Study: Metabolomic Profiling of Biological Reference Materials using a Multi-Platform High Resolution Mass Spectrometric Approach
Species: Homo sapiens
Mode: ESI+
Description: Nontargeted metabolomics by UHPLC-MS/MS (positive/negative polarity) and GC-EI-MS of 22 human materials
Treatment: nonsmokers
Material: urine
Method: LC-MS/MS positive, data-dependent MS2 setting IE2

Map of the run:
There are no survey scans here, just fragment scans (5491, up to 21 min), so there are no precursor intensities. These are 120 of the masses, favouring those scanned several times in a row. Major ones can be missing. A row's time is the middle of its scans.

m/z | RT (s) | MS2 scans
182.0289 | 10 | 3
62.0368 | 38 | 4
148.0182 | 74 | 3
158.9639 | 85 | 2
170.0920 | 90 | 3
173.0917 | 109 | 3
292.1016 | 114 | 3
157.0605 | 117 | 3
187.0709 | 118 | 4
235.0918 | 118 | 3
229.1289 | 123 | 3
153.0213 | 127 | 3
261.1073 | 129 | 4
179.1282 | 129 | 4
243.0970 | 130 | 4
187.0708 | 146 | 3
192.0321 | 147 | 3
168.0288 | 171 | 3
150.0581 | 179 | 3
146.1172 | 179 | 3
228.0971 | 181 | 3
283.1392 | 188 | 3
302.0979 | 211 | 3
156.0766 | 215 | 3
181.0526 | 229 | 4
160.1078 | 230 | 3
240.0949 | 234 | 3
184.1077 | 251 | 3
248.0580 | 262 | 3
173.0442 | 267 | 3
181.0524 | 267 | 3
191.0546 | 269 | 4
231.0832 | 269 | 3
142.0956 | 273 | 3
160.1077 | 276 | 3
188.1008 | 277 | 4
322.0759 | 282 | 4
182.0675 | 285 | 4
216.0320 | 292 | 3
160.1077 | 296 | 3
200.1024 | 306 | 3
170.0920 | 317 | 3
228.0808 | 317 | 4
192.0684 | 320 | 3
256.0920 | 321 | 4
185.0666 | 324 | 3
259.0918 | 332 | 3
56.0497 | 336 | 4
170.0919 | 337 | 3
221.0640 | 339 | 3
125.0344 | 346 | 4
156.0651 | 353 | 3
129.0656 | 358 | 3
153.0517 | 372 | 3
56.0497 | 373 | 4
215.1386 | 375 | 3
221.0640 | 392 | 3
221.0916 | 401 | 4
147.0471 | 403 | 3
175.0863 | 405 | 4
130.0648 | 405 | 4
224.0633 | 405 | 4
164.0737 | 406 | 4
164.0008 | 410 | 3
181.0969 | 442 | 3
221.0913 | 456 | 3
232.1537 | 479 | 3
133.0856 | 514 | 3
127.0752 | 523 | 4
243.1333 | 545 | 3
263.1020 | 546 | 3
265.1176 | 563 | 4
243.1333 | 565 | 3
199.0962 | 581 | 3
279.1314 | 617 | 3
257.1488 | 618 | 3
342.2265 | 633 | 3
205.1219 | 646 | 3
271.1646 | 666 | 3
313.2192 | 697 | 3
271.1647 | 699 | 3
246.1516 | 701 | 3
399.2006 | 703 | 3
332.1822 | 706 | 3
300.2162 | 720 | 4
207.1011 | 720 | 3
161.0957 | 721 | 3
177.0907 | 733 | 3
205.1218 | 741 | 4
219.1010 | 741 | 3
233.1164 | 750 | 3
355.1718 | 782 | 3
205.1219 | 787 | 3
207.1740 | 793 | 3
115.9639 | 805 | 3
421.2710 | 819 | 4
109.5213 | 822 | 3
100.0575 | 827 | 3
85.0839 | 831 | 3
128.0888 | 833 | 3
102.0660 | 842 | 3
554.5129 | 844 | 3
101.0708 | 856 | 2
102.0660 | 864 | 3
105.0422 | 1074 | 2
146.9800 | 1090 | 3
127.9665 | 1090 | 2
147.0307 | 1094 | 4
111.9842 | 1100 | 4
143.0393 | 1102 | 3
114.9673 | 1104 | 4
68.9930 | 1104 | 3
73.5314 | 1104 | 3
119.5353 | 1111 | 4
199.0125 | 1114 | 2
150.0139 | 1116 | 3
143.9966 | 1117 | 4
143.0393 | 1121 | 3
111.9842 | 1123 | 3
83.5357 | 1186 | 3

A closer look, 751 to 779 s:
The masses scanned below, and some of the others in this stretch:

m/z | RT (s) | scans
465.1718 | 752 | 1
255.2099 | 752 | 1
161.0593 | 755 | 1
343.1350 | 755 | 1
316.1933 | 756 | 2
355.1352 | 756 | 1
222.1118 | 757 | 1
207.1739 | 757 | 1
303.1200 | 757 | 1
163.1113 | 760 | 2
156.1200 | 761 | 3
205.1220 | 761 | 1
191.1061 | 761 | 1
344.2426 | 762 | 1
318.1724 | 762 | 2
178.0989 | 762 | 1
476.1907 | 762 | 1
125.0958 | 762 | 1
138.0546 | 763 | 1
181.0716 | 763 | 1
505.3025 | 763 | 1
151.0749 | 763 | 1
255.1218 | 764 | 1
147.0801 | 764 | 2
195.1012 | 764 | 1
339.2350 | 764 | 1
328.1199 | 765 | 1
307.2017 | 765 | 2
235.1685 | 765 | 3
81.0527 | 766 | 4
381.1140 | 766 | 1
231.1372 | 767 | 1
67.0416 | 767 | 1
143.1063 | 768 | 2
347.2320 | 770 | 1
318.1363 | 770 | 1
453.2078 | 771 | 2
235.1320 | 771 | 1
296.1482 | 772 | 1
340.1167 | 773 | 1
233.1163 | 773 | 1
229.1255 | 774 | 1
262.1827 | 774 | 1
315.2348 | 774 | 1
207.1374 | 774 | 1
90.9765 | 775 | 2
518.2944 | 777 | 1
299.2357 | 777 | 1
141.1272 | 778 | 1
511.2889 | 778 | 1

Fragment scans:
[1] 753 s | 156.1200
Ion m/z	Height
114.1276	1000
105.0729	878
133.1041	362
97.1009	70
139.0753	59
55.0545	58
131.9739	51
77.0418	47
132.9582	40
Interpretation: Formula: undetermined. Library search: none.

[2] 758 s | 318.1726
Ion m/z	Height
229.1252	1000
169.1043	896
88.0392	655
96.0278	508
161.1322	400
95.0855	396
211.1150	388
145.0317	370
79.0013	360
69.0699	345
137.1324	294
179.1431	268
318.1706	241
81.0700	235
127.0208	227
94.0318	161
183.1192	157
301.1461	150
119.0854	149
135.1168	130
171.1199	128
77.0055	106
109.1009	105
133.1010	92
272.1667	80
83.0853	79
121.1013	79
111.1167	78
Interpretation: Ion C15H28NO4S+, likely [M+H]+ of C15H27NO4S; structure open. Class: Carboxylic acids and derivatives.
Ranked candidates for C15H27NO4S [M+H]+: CCCCCCC=CCC(CC(=O)O)SCC(N)C(=O)O (in silico): 0.05; CCCCCCCC1CC(SCC(N)C(=O)O)CC(=O)O1 (in silico): 0.05; not listed: 0.90
Fragment ions: 69.0699 C5H9+; 77.0055 C2H5OS+; 81.0700 C6H9+; 83.0853 C6H11+; 88.0392 C3H6NO2+; 94.0318 C2H8NOS+; 95.0855 C7H11+; 109.1009 C8H13+; 111.1167 C8H15+; 119.0854 C9H11+; 121.1013 C9H13+; 127.0208 C6H7OS+; 133.1010 C10H13+; 135.1168 C10H15+; 137.1324 C10H17+; 145.0317 C6H9O2S+; 161.1322 C12H17+; 169.1043 C10H17S+; 171.1199 C10H19S+; 179.1431 C12H19O+; 183.1192 C11H19S+; 211.1150 C12H19OS+; 229.1252 C12H21O2S+ (loss of C3H7NO2); 272.1667 C14H26NO2S+ (loss of CH2O2); 301.1461 C15H25O4S+ (loss of NH3); 318.1706 C15H28NO4S+ (precursor)

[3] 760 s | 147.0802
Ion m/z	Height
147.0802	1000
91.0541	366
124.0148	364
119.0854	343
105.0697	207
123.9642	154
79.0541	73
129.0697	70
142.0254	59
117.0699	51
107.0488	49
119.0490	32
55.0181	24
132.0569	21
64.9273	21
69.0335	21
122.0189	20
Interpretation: Composition C10H11O+; not identified further.
Fragment ions: 55.0181 C3H3O+ (loss of C7H8); 69.0335 C4H5O+ (loss of C6H6); 79.0541 C6H7+ (loss of C4H4O); 91.0541 C7H7+ (loss of C3H4O); 105.0697 C8H9+ (loss of C2H2O); 107.0488 C7H7O+ (loss of C3H4); 117.0699 C9H9+ (loss of CH2O); 119.0490 C8H7O+ (loss of C2H4); 119.0854 C9H11+ (loss of CO); 129.0697 C10H9+ (loss of H2O); 147.0802 C10H11O+ (precursor)

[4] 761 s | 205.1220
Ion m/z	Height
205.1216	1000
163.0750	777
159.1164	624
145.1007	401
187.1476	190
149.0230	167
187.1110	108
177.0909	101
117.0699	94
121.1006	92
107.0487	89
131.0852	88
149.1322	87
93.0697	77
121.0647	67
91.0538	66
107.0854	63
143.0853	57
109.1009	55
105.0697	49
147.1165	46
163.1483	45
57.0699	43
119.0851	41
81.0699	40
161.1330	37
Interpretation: Composition C13H17O2+; not identified further.
Fragment ions: 57.0699 C4H9+; 81.0699 C6H9+; 91.0538 C7H7+; 93.0697 C7H9+; 105.0697 C8H9+; 107.0487 C7H7O+ (loss of C6H10O); 107.0854 C8H11+ (loss of C5H6O2); 109.1009 C8H13+ (loss of C5H4O2); 117.0699 C9H9+ (loss of C4H8O2); 119.0851 C9H11+ (loss of C4H6O2); 121.0647 C8H9O+ (loss of C5H8O); 121.1006 C9H13+ (loss of C4H4O2); 131.0852 C10H11+ (loss of C3H6O2); 143.0853 C11H11+ (loss of C2H6O2); 145.1007 C11H13+ (loss of C2H4O2); 147.1165 C11H15+ (loss of C2H2O2); 149.1322 C11H17+ (loss of C2O2); 159.1164 C12H15+ (loss of CH2O2); 161.1330 C12H17+ (loss of CO2); 163.0750 C10H11O2+ (loss of C3H6); 177.0909 C11H13O2+ (loss of C2H4); 187.1110 C13H15O+ (loss of H2O); 205.1216 C13H17O2+ (precursor)

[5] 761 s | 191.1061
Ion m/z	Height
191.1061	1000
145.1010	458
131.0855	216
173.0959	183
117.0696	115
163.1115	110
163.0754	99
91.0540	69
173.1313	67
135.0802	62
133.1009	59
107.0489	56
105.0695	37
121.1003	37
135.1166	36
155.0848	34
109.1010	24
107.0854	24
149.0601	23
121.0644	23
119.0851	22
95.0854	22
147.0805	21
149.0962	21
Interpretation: Composition C12H15O2+; not identified further.
Fragment ions: 91.0540 C7H7+; 95.0854 C7H11+ (loss of C5H4O2); 105.0695 C8H9+ (loss of C4H6O2); 107.0489 C7H7O+ (loss of C5H8O); 107.0854 C8H11+ (loss of C4H4O2); 109.1010 C8H13+ (loss of C4H2O2); 117.0696 C9H9+ (loss of C3H6O2); 119.0851 C9H11+ (loss of C3H4O2); 121.0644 C8H9O+ (loss of C4H6O); 121.1003 C9H13+ (loss of C3H2O2); 131.0855 C10H11+ (loss of C2H4O2); 133.1009 C10H13+ (loss of C2H2O2); 135.0802 C9H11O+ (loss of C3H4O); 135.1166 C10H15+ (loss of C2O2); 145.1010 C11H13+ (loss of CH2O2); 147.0805 C10H11O+ (loss of C2H4O); 149.0601 C9H9O2+ (loss of C3H6); 149.0962 C10H13O+ (loss of C2H2O); 155.0848 C12H11+ (loss of 2 H2O); 163.0754 C10H11O2+ (loss of C2H4); 163.1115 C11H15O+ (loss of CO); 173.0959 C12H13O+ (loss of H2O); 191.1061 C12H15O2+ (precursor)

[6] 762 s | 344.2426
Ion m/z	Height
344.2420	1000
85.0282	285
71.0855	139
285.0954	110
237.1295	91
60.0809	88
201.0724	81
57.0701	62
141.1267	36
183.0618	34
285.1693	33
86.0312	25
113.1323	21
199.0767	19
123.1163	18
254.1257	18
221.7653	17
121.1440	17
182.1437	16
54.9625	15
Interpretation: [M+H]+ of CAR 11:1;O, C18H33NO5 (rule-based lipid annotation).
Fragment ions: 57.0701 C4H9+; 60.0809 C3H10N+; 71.0855 C5H11+; 85.0282 C4H5O2+; 113.1323 C8H17+; 123.1163 C9H15+; 141.1267 C9H17O+; 285.1693 C15H25O5+ (loss of C3H9N); 344.2420 C18H34NO5+ (precursor)

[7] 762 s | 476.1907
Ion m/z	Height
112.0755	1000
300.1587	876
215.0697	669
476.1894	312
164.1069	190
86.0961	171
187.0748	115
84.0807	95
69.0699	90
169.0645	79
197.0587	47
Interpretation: Ion formula probably C24H30NO9+.
Fragment ions: 69.0699 C5H9+; 84.0807 C5H10N+; 86.0961 C5H12N+; 112.0755 C6H10NO+; 164.1069 C10H14NO+; 169.0645 C12H9O+; 187.0748 C12H11O2+; 197.0587 C13H9O2+; 215.0697 C13H11O3+; 300.1587 C18H22NO3+; 476.1894 C24H30NO9+ (precursor)

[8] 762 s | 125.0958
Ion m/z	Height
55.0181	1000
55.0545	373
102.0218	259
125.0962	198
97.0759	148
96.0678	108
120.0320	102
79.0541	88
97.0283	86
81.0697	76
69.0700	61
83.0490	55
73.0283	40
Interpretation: Composition C8H13O+; not identified further. Possibly formed in the source.
Fragment ions: 55.0181 C3H3O+ (loss of C5H10); 55.0545 C4H7+ (loss of C4H6O); 69.0700 C5H9+ (loss of C3H4O); 79.0541 C6H7+ (loss of C2H6O); 81.0697 C6H9+ (loss of C2H4O); 83.0490 C5H7O+ (loss of C3H6); 125.0962 C8H13O+ (precursor)

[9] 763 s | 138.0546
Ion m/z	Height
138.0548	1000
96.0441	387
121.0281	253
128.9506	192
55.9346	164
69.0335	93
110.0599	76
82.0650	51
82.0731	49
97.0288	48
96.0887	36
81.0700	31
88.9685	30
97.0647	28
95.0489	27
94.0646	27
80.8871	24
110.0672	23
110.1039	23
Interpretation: Composition C7H8NO2+; not identified further. Possibly formed in the source.
Fragment ions: 69.0335 C4H5O+ (loss of C3H3NO); 82.0650 C5H8N+ (loss of C2O2); 94.0646 C6H8N+ (loss of CO2); 95.0489 C6H7O+ (loss of HNCO); 96.0441 C5H6NO+ (loss of C2H2O); 97.0288 C5H5O2+ (loss of C2H3N); 110.0599 C6H8NO+ (loss of CO); 121.0281 C7H5O2+ (loss of NH3); 138.0548 C7H8NO2+ (precursor)

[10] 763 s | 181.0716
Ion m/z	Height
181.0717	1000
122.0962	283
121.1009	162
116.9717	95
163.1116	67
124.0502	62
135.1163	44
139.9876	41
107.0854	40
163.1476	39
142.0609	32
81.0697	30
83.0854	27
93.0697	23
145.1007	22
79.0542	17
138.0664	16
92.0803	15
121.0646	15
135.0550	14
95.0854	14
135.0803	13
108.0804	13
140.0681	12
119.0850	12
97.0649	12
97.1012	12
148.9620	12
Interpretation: Ion formula probably C7H9N4O2+. The call may need more than this one scan.

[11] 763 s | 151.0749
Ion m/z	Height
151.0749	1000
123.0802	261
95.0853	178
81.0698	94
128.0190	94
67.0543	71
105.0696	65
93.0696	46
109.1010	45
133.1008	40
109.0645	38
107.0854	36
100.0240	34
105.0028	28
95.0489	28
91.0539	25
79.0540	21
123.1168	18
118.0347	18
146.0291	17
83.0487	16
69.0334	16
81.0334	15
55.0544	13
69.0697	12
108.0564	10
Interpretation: Composition C9H11O2+; not identified further.
Fragment ions: 55.0544 C4H7+ (loss of C5H4O2); 67.0543 C5H7+ (loss of C4H4O2); 69.0334 C4H5O+ (loss of C5H6O); 69.0697 C5H9+ (loss of C4H2O2); 79.0540 C6H7+ (loss of C3H4O2); 81.0334 C5H5O+ (loss of C4H6O); 81.0698 C6H9+ (loss of C3H2O2); 83.0487 C5H7O+ (loss of C4H4O); 91.0539 C7H7+ (loss of C2H4O2); 93.0696 C7H9+ (loss of C2H2O2); 95.0489 C6H7O+ (loss of C3H4O); 95.0853 C7H11+ (loss of C2O2); 105.0696 C8H9+ (loss of CH2O2); 107.0854 C8H11+ (loss of CO2); 109.0645 C7H9O+ (loss of C2H2O); 123.0802 C8H11O+ (loss of CO); 151.0749 C9H11O2+ (precursor)

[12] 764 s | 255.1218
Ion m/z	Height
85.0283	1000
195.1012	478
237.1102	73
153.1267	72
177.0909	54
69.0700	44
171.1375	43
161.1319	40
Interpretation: Ion formula probably C13H19O5+.
Fragment ions: 69.0700 C5H9+; 85.0283 C4H5O2+; 153.1267 C10H17O+; 171.1375 C10H19O2+ (loss of C3O3); 177.0909 C11H13O2+ (loss of C2H6O3); 195.1012 C11H15O3+ (loss of C2H4O2)

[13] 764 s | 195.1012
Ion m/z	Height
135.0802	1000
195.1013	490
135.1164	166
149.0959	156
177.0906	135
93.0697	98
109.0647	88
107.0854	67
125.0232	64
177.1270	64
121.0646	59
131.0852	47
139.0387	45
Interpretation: Composition C11H15O3+; not identified further.
Fragment ions: 93.0697 C7H9+; 107.0854 C8H11+ (loss of C3H4O3); 109.0647 C7H9O+ (loss of C4H6O2); 121.0646 C8H9O+ (loss of C3H6O2); 125.0232 C6H5O3+ (loss of C5H10); 131.0852 C10H11+ (loss of CH2O2 + H2O); 135.0802 C9H11O+ (loss of C2H4O2); 139.0387 C7H7O3+ (loss of C4H8); 149.0959 C10H13O+ (loss of CH2O2); 177.0906 C11H13O2+ (loss of H2O); 195.1013 C11H15O3+ (precursor)

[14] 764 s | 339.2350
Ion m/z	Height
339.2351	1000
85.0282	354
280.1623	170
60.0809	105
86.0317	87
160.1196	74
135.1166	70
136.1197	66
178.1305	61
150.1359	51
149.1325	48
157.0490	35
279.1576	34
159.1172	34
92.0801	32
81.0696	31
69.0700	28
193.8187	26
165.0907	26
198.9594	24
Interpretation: Ion formula probably C19H32NO4+. The selected precursor is its M+1 isotope peak.

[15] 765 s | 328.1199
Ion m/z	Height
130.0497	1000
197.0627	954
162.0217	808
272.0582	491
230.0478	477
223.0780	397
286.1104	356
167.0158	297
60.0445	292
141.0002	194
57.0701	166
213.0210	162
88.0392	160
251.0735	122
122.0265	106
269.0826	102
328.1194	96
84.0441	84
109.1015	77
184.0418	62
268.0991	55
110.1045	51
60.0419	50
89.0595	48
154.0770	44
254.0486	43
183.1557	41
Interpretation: Ion C15H22NO5S+, likely [M+H]+ of C15H21NO5S; structure open. Class: Carboxylic acids and derivatives.
Ranked candidates for C15H21NO5S [M+H]+: CC(=O)NC(CSc1cc(O)c(C(C)(C)C)cc1O)C(=O)O (in silico): 0.09; CC(=O)NC(CSc1c(O)ccc(O)c1C(C)(C)C)C(=O)O (in silico): 0.03; not listed: 0.88
Fragment ions: 57.0701 C4H9+; 60.0445 C2H6NO+; 84.0441 C4H6NO+; 88.0392 C3H6NO2+; 89.0595 C4H9O2+; 109.1015 C8H13+; 122.0265 C3H8NO2S+; 130.0497 C5H8NO3+; 141.0002 C6H5O2S+; 162.0217 C5H8NO3S+; 167.0158 C8H7O2S+; 184.0418 C8H10NO2S+; 197.0627 C10H13O2S+; 213.0210 C9H9O4S+; 223.0780 C12H15O2S+; 230.0478 C9H12NO4S+ (loss of C6H10O); 251.0735 C13H15O3S+ (loss of C2H7NO2); 254.0486 C11H12NO4S+ (loss of C4H10O); 268.0991 C13H18NO3S+ (loss of C2H4O2); 272.0582 C11H14NO5S+ (loss of C4H8); 286.1104 C13H20NO4S+ (loss of C2H2O); 328.1194 C15H22NO5S+ (precursor)

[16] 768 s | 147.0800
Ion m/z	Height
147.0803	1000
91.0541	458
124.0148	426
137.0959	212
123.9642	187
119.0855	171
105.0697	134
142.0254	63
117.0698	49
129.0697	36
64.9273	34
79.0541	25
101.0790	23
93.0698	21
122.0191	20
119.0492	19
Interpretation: Composition C10H11O+; not identified further.

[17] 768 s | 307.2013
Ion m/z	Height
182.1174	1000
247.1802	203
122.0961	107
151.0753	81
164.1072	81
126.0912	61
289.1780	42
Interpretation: Ion formula probably C17H27N2O3+. This scan alone may not settle the call.
Fragment ions: 122.0961 C8H12N+; 126.0912 C7H12NO+; 151.0753 C9H11O2+; 164.1072 C10H14NO+; 182.1174 C10H16NO2+; 247.1802 C15H23N2O+ (loss of C2H4O2)

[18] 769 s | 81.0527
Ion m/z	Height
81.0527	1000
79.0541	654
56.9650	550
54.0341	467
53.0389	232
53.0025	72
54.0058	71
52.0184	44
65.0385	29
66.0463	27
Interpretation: Formula: undetermined. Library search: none.

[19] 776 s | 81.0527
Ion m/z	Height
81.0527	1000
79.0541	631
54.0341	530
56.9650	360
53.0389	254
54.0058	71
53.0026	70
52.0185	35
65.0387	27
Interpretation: Formula: undetermined. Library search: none.

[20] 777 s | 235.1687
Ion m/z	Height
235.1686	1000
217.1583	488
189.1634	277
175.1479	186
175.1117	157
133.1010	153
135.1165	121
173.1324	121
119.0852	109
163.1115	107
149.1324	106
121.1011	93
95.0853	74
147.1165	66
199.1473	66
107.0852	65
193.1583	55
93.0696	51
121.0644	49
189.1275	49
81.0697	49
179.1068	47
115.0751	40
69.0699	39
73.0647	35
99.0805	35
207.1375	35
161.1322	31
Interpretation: Composition C15H23O2+; not identified further.
Fragment ions: 69.0699 C5H9+; 73.0647 C4H9O+; 81.0697 C6H9+; 93.0696 C7H9+; 95.0853 C7H11+; 99.0805 C6H11O+; 107.0852 C8H11+; 115.0751 C6H11O2+; 119.0852 C9H11+; 121.0644 C8H9O+; 121.1011 C9H13+; 133.1010 C10H13+; 135.1165 C10H15+; 147.1165 C11H15+ (loss of C4H8O2); 149.1324 C11H17+ (loss of C4H6O2); 161.1322 C12H17+ (loss of C3H6O2); 163.1115 C11H15O+ (loss of C4H8O); 173.1324 C13H17+ (loss of C2H6O2); 175.1117 C12H15O+ (loss of C3H8O); 175.1479 C13H19+ (loss of C2H4O2); 179.1068 C11H15O2+ (loss of C4H8); 189.1275 C13H17O+ (loss of C2H6O); 189.1634 C14H21+ (loss of CH2O2); 193.1583 C13H21O+ (loss of C2H2O); 199.1473 C15H19+ (loss of 2 H2O); 207.1375 C13H19O2+ (loss of C2H4); 217.1583 C15H21O+ (loss of H2O); 235.1686 C15H23O2+ (precursor)

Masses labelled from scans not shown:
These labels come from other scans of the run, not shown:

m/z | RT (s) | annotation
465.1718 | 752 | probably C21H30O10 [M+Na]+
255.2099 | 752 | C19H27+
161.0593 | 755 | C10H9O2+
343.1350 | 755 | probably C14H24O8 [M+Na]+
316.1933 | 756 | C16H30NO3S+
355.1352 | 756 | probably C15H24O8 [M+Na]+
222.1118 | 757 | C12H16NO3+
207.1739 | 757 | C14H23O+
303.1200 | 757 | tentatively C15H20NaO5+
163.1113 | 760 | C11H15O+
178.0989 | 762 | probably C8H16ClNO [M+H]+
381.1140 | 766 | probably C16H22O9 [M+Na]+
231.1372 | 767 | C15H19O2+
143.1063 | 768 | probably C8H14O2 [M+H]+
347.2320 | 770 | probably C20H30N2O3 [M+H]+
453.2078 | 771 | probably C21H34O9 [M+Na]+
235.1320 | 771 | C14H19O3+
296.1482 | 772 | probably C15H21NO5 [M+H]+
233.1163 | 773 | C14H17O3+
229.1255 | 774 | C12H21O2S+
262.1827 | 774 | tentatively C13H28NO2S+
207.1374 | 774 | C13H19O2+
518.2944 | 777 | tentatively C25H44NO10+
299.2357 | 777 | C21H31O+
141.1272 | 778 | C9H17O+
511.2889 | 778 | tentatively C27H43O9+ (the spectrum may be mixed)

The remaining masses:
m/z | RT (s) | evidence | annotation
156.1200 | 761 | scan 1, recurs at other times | unlabelled (perhaps background, or a peak's tail)
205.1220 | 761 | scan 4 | C13H17O2+
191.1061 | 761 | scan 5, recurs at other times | C12H15O2+ (perhaps background, or a peak's tail)
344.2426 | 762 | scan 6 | CAR 11:1;O, C18H33NO5 [M+H]+
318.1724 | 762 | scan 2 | probably C15H27NO4S [M+H]+
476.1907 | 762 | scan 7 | tentatively C24H30NO9+
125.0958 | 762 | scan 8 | C8H13O+
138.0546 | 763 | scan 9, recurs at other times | probably C7H8NO2+ (perhaps background, or a peak's tail)
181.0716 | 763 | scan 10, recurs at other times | tentatively C7H9N4O2+ (perhaps background, or a peak's tail)
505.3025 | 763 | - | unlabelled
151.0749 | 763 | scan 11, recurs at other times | C9H11O2+ (perhaps background, or a peak's tail)
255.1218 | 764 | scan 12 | tentatively C13H19O5+
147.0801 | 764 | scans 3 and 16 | C10H11O+
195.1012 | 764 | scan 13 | C11H15O3+
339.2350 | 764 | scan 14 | perhaps an isotope peak of C19H32NO4+
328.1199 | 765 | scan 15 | probably C15H21NO5S [M+H]+
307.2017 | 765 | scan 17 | tentatively C17H27N2O3+
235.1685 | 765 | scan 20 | C15H23O2+
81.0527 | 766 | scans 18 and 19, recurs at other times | unlabelled (perhaps background, or a peak's tail)
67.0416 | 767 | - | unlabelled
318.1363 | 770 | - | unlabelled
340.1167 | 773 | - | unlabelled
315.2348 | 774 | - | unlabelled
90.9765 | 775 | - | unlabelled